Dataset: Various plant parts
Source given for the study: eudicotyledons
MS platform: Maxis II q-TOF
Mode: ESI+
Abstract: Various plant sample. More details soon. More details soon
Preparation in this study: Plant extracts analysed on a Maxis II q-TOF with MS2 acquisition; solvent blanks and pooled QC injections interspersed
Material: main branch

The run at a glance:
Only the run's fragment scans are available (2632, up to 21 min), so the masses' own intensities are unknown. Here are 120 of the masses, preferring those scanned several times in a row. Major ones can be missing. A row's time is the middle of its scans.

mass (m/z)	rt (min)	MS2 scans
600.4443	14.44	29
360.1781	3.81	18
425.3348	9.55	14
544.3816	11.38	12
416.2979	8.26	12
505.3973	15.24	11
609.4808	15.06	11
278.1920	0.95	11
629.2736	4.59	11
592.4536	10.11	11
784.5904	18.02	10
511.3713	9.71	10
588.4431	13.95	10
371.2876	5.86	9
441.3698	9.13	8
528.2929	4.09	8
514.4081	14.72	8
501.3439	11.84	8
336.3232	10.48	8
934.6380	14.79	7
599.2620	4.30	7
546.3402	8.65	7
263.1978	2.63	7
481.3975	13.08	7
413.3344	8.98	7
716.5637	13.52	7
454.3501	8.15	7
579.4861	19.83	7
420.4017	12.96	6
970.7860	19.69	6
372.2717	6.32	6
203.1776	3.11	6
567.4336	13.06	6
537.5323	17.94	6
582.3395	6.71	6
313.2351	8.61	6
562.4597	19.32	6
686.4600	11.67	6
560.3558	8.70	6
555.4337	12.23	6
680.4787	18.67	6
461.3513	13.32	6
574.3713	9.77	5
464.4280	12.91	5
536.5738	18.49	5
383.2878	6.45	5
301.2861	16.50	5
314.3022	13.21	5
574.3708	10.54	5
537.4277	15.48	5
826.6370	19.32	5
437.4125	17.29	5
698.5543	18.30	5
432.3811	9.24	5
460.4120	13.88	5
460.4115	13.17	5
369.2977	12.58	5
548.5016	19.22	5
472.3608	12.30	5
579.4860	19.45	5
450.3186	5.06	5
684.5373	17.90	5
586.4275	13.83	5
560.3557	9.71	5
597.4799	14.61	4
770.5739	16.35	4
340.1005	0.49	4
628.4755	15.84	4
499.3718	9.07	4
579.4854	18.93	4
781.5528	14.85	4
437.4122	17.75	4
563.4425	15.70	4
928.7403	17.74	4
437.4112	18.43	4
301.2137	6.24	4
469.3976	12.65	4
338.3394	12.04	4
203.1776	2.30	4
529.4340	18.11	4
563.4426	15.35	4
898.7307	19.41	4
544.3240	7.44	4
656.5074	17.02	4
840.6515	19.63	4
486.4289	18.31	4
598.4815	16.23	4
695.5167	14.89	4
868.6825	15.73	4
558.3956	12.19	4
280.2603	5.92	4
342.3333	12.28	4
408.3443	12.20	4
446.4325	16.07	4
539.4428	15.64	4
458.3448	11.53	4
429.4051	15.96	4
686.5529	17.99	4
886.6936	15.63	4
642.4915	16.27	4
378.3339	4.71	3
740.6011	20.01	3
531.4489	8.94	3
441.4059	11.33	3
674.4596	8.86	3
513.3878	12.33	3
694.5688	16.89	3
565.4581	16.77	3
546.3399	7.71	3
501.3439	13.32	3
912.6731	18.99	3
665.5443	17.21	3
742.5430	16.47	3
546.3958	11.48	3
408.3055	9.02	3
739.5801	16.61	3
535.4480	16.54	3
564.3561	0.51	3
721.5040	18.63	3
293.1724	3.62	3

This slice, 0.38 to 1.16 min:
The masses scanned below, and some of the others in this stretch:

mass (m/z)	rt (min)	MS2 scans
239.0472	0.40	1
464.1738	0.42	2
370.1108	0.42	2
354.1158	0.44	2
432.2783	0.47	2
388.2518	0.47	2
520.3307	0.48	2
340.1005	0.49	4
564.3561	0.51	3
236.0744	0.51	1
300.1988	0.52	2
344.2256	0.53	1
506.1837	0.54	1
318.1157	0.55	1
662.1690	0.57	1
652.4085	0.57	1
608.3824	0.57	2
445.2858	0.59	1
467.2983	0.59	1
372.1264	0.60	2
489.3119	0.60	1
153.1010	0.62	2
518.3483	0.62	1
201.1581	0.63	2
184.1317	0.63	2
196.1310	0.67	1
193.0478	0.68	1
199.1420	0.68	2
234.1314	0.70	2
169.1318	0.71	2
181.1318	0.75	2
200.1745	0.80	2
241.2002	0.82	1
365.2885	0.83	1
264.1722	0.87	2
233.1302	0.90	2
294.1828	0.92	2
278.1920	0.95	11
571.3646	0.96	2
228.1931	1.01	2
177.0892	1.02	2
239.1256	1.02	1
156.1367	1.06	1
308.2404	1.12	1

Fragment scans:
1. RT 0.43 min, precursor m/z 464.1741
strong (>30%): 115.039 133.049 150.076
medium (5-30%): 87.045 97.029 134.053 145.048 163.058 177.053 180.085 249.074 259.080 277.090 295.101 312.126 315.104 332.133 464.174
Ion formula C19H30NO12+; adduct and structure open.
Assigned peaks:
87.045 C4H7O2+
97.029 C5H5O2+
115.039 C5H7O3+
133.049 C5H9O4+
145.048 C6H9O4+
150.076 C5H12NO4+
163.058 C6H11O5+
177.053 C10H9O3+
180.085 C6H14NO5+
249.074 C13H13O5+
259.080 C11H15O7+
277.090 C11H17O8+
295.101 C11H19O9+
312.126 C11H22NO9+
315.104 C14H19O8+
332.133 C14H22NO8+
464.174 C19H30NO12+ (precursor)

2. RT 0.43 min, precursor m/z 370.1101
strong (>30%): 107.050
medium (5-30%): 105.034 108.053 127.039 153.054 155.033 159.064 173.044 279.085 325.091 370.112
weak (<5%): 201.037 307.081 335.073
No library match. Formula candidates: C14H21NNaO9+ 0.41; C16H20NO9+ 0.21.

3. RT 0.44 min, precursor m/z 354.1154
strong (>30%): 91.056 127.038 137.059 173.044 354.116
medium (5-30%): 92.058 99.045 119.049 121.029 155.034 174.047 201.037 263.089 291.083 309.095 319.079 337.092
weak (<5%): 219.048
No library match. Formula candidates: C14H21NNaO8+ 0.31; C16H20NO8+ 0.27. Neutral losses: H2O + NH3 to 319.079, CH3NO to 309.095.

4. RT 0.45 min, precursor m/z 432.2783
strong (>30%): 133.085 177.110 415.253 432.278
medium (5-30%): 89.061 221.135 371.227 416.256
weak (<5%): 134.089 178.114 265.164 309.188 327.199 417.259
Likely Nonaethylene glycol, OCCOCCOCCOCCOCCOCCOCCOCCOCCO (C18H38O10, [M+NH4]+).
Assigned peaks:
89.061 C4H9O2+
133.085 C6H13O3+
177.110 C8H17O4+
221.135 C10H21O5+
327.199 C14H31O8+
371.227 C16H35O9+ (loss of C2H7NO)
415.253 C18H39O10+ (loss of NH3)
432.278 C18H42NO10+ (precursor)
Ranked candidates for C18H38O10 [M+NH4]+:
Nonaethylene glycol, OCCOCCOCCOCCOCCOCCOCCOCCOCCO (87%)
none of these (13%)

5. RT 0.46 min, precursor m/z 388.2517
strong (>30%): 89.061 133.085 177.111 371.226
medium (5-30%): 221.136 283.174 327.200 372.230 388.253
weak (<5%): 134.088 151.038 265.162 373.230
Likely Octaethylene glycol, OCCOCCOCCOCCOCCOCCOCCOCCO (C16H34O9, [M+NH4]+).
Assigned peaks:
89.061 C4H9O2+
133.085 C6H13O3+
151.038 C8H7O3+
177.111 C8H17O4+
283.174 C12H27O7+
327.200 C14H31O8+ (loss of C2H7NO)
371.226 C16H35O9+ (loss of NH3)
388.253 C16H38NO9+ (precursor)
Ranked candidates for C16H34O9 [M+NH4]+:
Octaethylene glycol, OCCOCCOCCOCCOCCOCCOCCOCCO (90%)
none of these (10%)

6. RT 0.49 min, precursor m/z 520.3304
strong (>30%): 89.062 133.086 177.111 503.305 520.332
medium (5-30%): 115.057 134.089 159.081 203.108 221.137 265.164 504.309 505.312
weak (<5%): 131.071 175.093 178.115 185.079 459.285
Likely undecaethylene glycol, OCCOCCOCCOCCOCCOCCOCCOCCOCCOCCOCCO (C22H46O12, [M+NH4]+). Class: Organooxygen compounds.
Assigned peaks:
131.071 C6H11O3+
133.086 C6H13O3+
159.081 C11H11O+
177.111 C8H17O4+
185.079 C9H13O4+
203.108 C13H15O2+
221.137 C10H21O5+
265.164 C12H25O6+
503.305 C22H47O12+ (loss of NH3)
520.332 C22H50NO12+ (precursor)
Ranked candidates for C22H46O12 [M+NH4]+:
undecaethylene glycol, OCCOCCOCCOCCOCCOCCOCCOCCOCCOCCOCCO (85%)
none of these (15%)

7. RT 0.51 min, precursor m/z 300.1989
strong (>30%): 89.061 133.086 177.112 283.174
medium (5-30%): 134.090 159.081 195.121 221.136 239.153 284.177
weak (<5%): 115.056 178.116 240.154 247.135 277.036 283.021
Hexaethylene glycol, OCCOCCOCCOCCOCCOCCO; C12H26O7, [M+NH4]+. No standard was run. Class: Organooxygen compounds.
Assigned peaks:
89.061 C4H9O2+
133.086 C6H13O3+
159.081 C11H11O+
195.121 C8H19O5+
221.136 C10H21O5+
283.174 C12H27O7+ (loss of NH3)
Ranked candidates for C12H26O7 [M+NH4]+:
Hexaethylene glycol, OCCOCCOCCOCCOCCOCCO (91%)
none of these (9%)

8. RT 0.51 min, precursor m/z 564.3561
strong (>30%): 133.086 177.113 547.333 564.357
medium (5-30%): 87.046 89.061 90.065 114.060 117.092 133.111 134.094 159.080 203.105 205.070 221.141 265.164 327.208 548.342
dodecaethylene glycol, OCCOCCOCCOCCOCCOCCOCCOCCOCCOCCOCCOCCO; C24H50O13, [M+NH4]+. No standard was run. Class: Organooxygen compounds.
Assigned peaks:
89.061 C4H9O2+
117.092 C6H13O2+
133.086 C6H13O3+
159.080 C11H11O+
177.113 C8H17O4+
203.105 C13H15O2+
205.070 C8H13O6+
265.164 C12H25O6+
547.333 C24H51O13+ (loss of NH3)
564.357 C24H54NO13+ (precursor)
Ranked candidates for C24H50O13 [M+NH4]+:
dodecaethylene glycol, OCCOCCOCCOCCOCCOCCOCCOCCOCCOCCOCCOCCO (93%)
none of these (7%)

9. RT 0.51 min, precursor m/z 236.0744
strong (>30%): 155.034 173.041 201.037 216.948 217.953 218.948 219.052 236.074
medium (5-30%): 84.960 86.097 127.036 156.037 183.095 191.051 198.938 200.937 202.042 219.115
Ion formula C8H14NO7+; adduct and structure open. This scan alone may not settle the call.

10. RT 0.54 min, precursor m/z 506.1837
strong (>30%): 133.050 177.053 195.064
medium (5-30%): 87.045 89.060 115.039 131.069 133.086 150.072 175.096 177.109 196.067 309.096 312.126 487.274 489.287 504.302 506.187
Ion C21H32NO13+, likely [M+NH4]+ of C21H28O13; structure open.
Assigned peaks:
87.045 C4H7O2+
89.060 C4H9O2+
115.039 C5H7O3+
131.069 C6H11O3+
133.050 C5H9O4+
133.086 C6H13O3+
175.096 C8H15O4+
177.053 C10H9O3+
195.064 C10H11O4+
309.096 C15H17O7+
506.187 C21H32NO13+ (precursor)

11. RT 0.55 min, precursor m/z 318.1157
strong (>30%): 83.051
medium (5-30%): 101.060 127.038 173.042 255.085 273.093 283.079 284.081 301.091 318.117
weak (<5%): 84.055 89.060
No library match. Formula: undetermined. Neutral losses: NH3 to 301.091, H2O + NH3 to 283.079.

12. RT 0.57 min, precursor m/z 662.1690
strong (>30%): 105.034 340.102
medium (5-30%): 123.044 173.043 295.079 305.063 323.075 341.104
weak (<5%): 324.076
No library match. Formula candidates: C30H32NO16+ 0.25.

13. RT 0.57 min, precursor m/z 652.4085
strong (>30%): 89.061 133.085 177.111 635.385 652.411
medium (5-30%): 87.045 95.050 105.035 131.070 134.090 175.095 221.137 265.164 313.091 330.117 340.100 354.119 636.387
Likely HO-PEG14-OH, OCCOCCOCCOCCOCCOCCOCCOCCOCCOCCOCCOCCOCCOCCO (C28H58O15, [M+NH4]+). Class: Organooxygen compounds.
Assigned peaks:
87.045 C4H7O2+
89.061 C4H9O2+
95.050 C6H7O+
105.035 C7H5O+
131.070 C6H11O3+
133.085 C6H13O3+
175.095 C8H15O4+
177.111 C8H17O4+
221.137 C10H21O5+
265.164 C12H25O6+
313.091 C14H17O8+
330.117 C14H20NO8+
635.385 C28H59O15+ (loss of NH3)
652.411 C28H62NO15+ (precursor)
Ranked candidates for C28H58O15 [M+NH4]+:
HO-PEG14-OH, OCCOCCOCCOCCOCCOCCOCCOCCOCCOCCOCCOCCOCCOCCO (83%)
none of these (17%)

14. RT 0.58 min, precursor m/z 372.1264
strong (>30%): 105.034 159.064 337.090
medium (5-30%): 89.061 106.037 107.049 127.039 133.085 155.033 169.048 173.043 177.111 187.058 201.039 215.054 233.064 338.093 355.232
Tentative composition C16H22NO9+. This scan alone may not settle the call.
Assigned peaks:
89.061 C4H9O2+
105.034 C7H5O+
107.049 C7H7O+
127.039 C6H7O3+
133.085 C6H13O3+
155.033 C7H7O4+
159.064 C7H11O4+
169.048 C8H9O4+
173.043 C7H9O5+
177.111 C8H17O4+
187.058 C8H11O5+
201.039 C8H9O6+
215.054 C9H11O6+
233.064 C9H13O7+
337.090 C16H17O8+ (loss of H2O + NH3)

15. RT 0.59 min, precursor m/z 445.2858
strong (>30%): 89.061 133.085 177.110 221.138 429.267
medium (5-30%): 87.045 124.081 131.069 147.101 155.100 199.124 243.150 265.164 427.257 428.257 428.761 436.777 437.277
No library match. Formula candidates: C22H42N2O5P+ 0.08. Neutral losses: NH3 to 428.257. Fragments with one fitting formula: 89.061 C4H9O2+, 87.045 C4H7O2+.

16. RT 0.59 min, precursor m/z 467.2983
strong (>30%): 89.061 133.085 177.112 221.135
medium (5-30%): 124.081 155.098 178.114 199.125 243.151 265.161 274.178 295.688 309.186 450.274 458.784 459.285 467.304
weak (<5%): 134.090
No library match. Formula: undetermined. Neutral losses: NH3 to 450.274. Fragments with one fitting formula: 89.061 C4H9O2+.

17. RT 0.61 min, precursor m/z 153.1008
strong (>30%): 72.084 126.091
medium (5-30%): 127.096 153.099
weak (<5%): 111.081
Tentative composition C8H13N2O+. May be an in-source fragment.
Assigned peaks:
126.091 C7H12NO+ (loss of HCN)

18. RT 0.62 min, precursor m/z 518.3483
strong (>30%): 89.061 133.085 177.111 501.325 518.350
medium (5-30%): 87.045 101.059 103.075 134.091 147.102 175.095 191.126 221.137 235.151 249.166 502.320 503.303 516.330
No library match. Formula candidates: C30H48NO6+ 0.72. If right, neutral C30H44O6, [M+NH4]+. If C30H48NO6+: peaks explained: 502.320 C29H44NO6+, 501.325 C30H45O6+, 235.151 C11H23O5+, 191.126 C9H19O4+, 175.095 C8H15O4+, 147.102 C7H15O3+, 103.075 C5H11O2+, 101.059 C5H9O2+, 87.045 C4H7O2+. Neutral losses: NH3 to 501.325.

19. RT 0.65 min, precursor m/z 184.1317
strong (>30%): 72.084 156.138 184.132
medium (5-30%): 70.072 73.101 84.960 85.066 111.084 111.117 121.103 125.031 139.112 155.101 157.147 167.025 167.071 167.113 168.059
Tentative composition C10H18NO2+.
Assigned peaks:
73.101 C5H13+
85.066 C5H9O+ (loss of C5H9NO)
111.117 C8H15+ (loss of C2H3NO2)
121.103 C9H13+ (loss of CH5NO2)
139.112 C9H15O+ (loss of CH3NO)
156.138 C9H18NO+ (loss of CO)
184.132 C10H18NO2+ (precursor)
Ranked candidates for C10H17NO2 [M+H]+:
Methyprylon, CCC1(CC)C(=O)NCC(C)C1=O (26%)
none of these (74%)

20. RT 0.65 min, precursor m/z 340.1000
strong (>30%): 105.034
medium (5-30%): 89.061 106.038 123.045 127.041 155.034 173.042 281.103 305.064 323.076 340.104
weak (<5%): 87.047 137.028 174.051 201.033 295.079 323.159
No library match. Formula candidates: C11H22N3O5S2+ 0.37. Fragments with one fitting formula: 89.061 C4H9O2+.

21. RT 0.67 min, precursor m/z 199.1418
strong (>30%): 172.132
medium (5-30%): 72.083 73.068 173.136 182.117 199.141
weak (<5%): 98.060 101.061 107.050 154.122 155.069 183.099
Tentative composition C10H19N2O2+. This scan alone may not settle the call.
Assigned peaks:
101.061 C5H9O2+ (loss of C5H10N2)
107.050 C7H7O+
154.122 C9H16NO+ (loss of CH3NO)
172.132 C9H18NO2+ (loss of HCN)
182.117 C10H16NO2+ (loss of NH3)

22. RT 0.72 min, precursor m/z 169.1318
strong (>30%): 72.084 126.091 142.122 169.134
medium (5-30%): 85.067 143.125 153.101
Ion C9H17N2O+, likely [M+H]+ of C9H16N2O; structure open.
Assigned peaks:
126.091 C7H12NO+ (loss of C2H5N)
142.122 C8H16NO+ (loss of HCN)
153.101 C8H13N2O+ (loss of CH4)
169.134 C9H17N2O+ (precursor)

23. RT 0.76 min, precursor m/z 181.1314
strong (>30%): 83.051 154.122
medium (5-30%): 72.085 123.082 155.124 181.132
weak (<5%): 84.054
Ion C10H17N2O+, likely [M+H]+ of C10H16N2O; structure open.
Assigned peaks:
83.051 C5H7O+ (loss of C5H10N2)
123.082 C8H11O+ (loss of C2H6N2)
154.122 C9H16NO+ (loss of HCN)
181.132 C10H17N2O+ (precursor)
Ranked candidates for C10H16N2O [M+H]+:
Rilmenidine, C1COC(NC(C2CC2)C2CC2)=N1 (14%)
none of these (86%)

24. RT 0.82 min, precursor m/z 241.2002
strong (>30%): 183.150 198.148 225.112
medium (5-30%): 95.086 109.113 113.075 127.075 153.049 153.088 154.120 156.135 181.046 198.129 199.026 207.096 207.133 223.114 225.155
Tentative composition C12H25N4O+. This ion alone may not settle the call. Much of the strong signal is not assigned to this ion.

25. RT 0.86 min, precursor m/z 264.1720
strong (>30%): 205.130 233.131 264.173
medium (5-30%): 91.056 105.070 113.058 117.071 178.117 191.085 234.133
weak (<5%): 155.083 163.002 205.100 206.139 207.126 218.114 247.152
Tentative composition C19H22N+. This scan alone may not settle the call.

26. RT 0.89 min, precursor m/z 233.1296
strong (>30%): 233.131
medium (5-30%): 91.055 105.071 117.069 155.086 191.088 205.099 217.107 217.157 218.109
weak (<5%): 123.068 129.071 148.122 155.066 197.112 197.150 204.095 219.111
Tentative composition C18H17+. May be an in-source fragment.
Assigned peaks:
91.055 C7H7+
105.071 C8H9+
117.069 C9H9+
129.071 C10H9+
155.086 C12H11+ (loss of C6H6)
205.099 C16H13+ (loss of C2H4)
233.131 C18H17+ (precursor)

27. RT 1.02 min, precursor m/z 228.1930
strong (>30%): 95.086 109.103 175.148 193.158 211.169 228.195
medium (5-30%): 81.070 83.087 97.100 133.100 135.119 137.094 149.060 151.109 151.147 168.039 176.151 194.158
Ion C13H26NO2+, likely [M+NH4]+ of C13H22O2; structure open.
Assigned peaks:
81.070 C6H9+
83.087 C6H11+
95.086 C7H11+
97.100 C7H13+
133.100 C10H13+
151.147 C11H19+ (loss of C2H7NO2)
175.148 C13H19+ (loss of 2 H2O + NH3)
193.158 C13H21O+ (loss of H2O + NH3)
211.169 C13H23O2+ (loss of NH3)
228.195 C13H26NO2+ (precursor)

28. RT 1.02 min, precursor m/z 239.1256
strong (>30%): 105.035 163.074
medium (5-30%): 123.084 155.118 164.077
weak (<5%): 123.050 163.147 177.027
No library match. Formula candidates: C13H19O4+ 0.15.

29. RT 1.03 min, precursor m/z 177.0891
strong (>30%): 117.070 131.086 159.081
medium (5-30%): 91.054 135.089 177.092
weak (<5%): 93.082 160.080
Tentative composition C11H13O2+.
Assigned peaks:
91.054 C7H7+ (loss of C4H6O2)
117.070 C9H9+ (loss of C2H4O2)
131.086 C10H11+ (loss of CH2O2)
159.081 C11H11O+ (loss of H2O)
177.092 C11H13O2+ (precursor)

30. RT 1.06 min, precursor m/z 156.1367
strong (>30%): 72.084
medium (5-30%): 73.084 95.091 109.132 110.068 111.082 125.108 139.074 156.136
Tentative composition C9H18NO+. Much of the strong signal is not assigned to this ion.

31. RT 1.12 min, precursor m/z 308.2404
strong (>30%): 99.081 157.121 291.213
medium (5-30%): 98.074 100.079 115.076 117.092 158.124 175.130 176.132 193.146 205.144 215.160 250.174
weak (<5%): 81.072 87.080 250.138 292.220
Ion C15H34NO5+, likely [M+NH4]+ of C15H30O5; structure open.
Assigned peaks:
87.080 C5H11O+
99.081 C6H11O+
115.076 C6H11O2+
117.092 C6H13O2+
157.121 C9H17O2+
205.144 C10H21O4+
291.213 C15H31O5+ (loss of NH3)

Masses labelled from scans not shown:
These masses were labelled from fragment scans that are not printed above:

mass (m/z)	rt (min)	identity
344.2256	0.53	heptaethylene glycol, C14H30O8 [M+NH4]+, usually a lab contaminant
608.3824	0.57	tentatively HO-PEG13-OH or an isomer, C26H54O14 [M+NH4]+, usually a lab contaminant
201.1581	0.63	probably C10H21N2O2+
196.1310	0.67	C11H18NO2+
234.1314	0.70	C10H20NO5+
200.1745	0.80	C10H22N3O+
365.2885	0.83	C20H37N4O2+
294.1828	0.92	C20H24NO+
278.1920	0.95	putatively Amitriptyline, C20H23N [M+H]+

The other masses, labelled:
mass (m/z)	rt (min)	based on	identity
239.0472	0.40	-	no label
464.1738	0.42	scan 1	C19H30NO12+
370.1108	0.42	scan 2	no label
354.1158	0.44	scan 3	no label
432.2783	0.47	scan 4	likely Nonaethylene glycol, C18H38O10 [M+NH4]+, usually a lab contaminant
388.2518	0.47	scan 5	likely Octaethylene glycol, C16H34O9 [M+NH4]+, usually a lab contaminant
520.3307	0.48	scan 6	likely undecaethylene glycol, C22H46O12 [M+NH4]+, usually a lab contaminant
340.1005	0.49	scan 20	no label
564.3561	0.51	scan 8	dodecaethylene glycol, C24H50O13 [M+NH4]+, usually a lab contaminant
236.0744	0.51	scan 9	probably C8H14NO7+
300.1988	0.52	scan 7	Hexaethylene glycol, C12H26O7 [M+NH4]+, usually a lab contaminant
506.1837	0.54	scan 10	probably C21H28O13 [M+NH4]+
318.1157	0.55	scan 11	no label
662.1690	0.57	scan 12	no label
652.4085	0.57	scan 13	likely HO-PEG14-OH, C28H58O15 [M+NH4]+, usually a lab contaminant
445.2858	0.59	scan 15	no label
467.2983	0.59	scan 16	no label
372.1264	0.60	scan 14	tentatively C16H22NO9+
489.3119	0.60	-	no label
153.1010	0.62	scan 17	tentatively C8H13N2O+
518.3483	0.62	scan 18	no label
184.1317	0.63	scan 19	tentatively C10H18NO2+
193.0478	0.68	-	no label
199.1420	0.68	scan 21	tentatively C10H19N2O2+
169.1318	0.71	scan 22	probably C9H16N2O [M+H]+
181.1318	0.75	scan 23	probably C10H16N2O [M+H]+
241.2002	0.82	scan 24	tentatively C12H25N4O+ (the spectrum may be mixed)
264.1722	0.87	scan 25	tentatively C19H22N+
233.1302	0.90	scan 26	tentatively C18H17+
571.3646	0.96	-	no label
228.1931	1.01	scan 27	probably C13H22O2 [M+NH4]+
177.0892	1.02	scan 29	tentatively C11H13O2+
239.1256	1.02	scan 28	no label
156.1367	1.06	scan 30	tentatively C9H18NO+ (the spectrum may be mixed)
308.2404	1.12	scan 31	probably C15H30O5 [M+NH4]+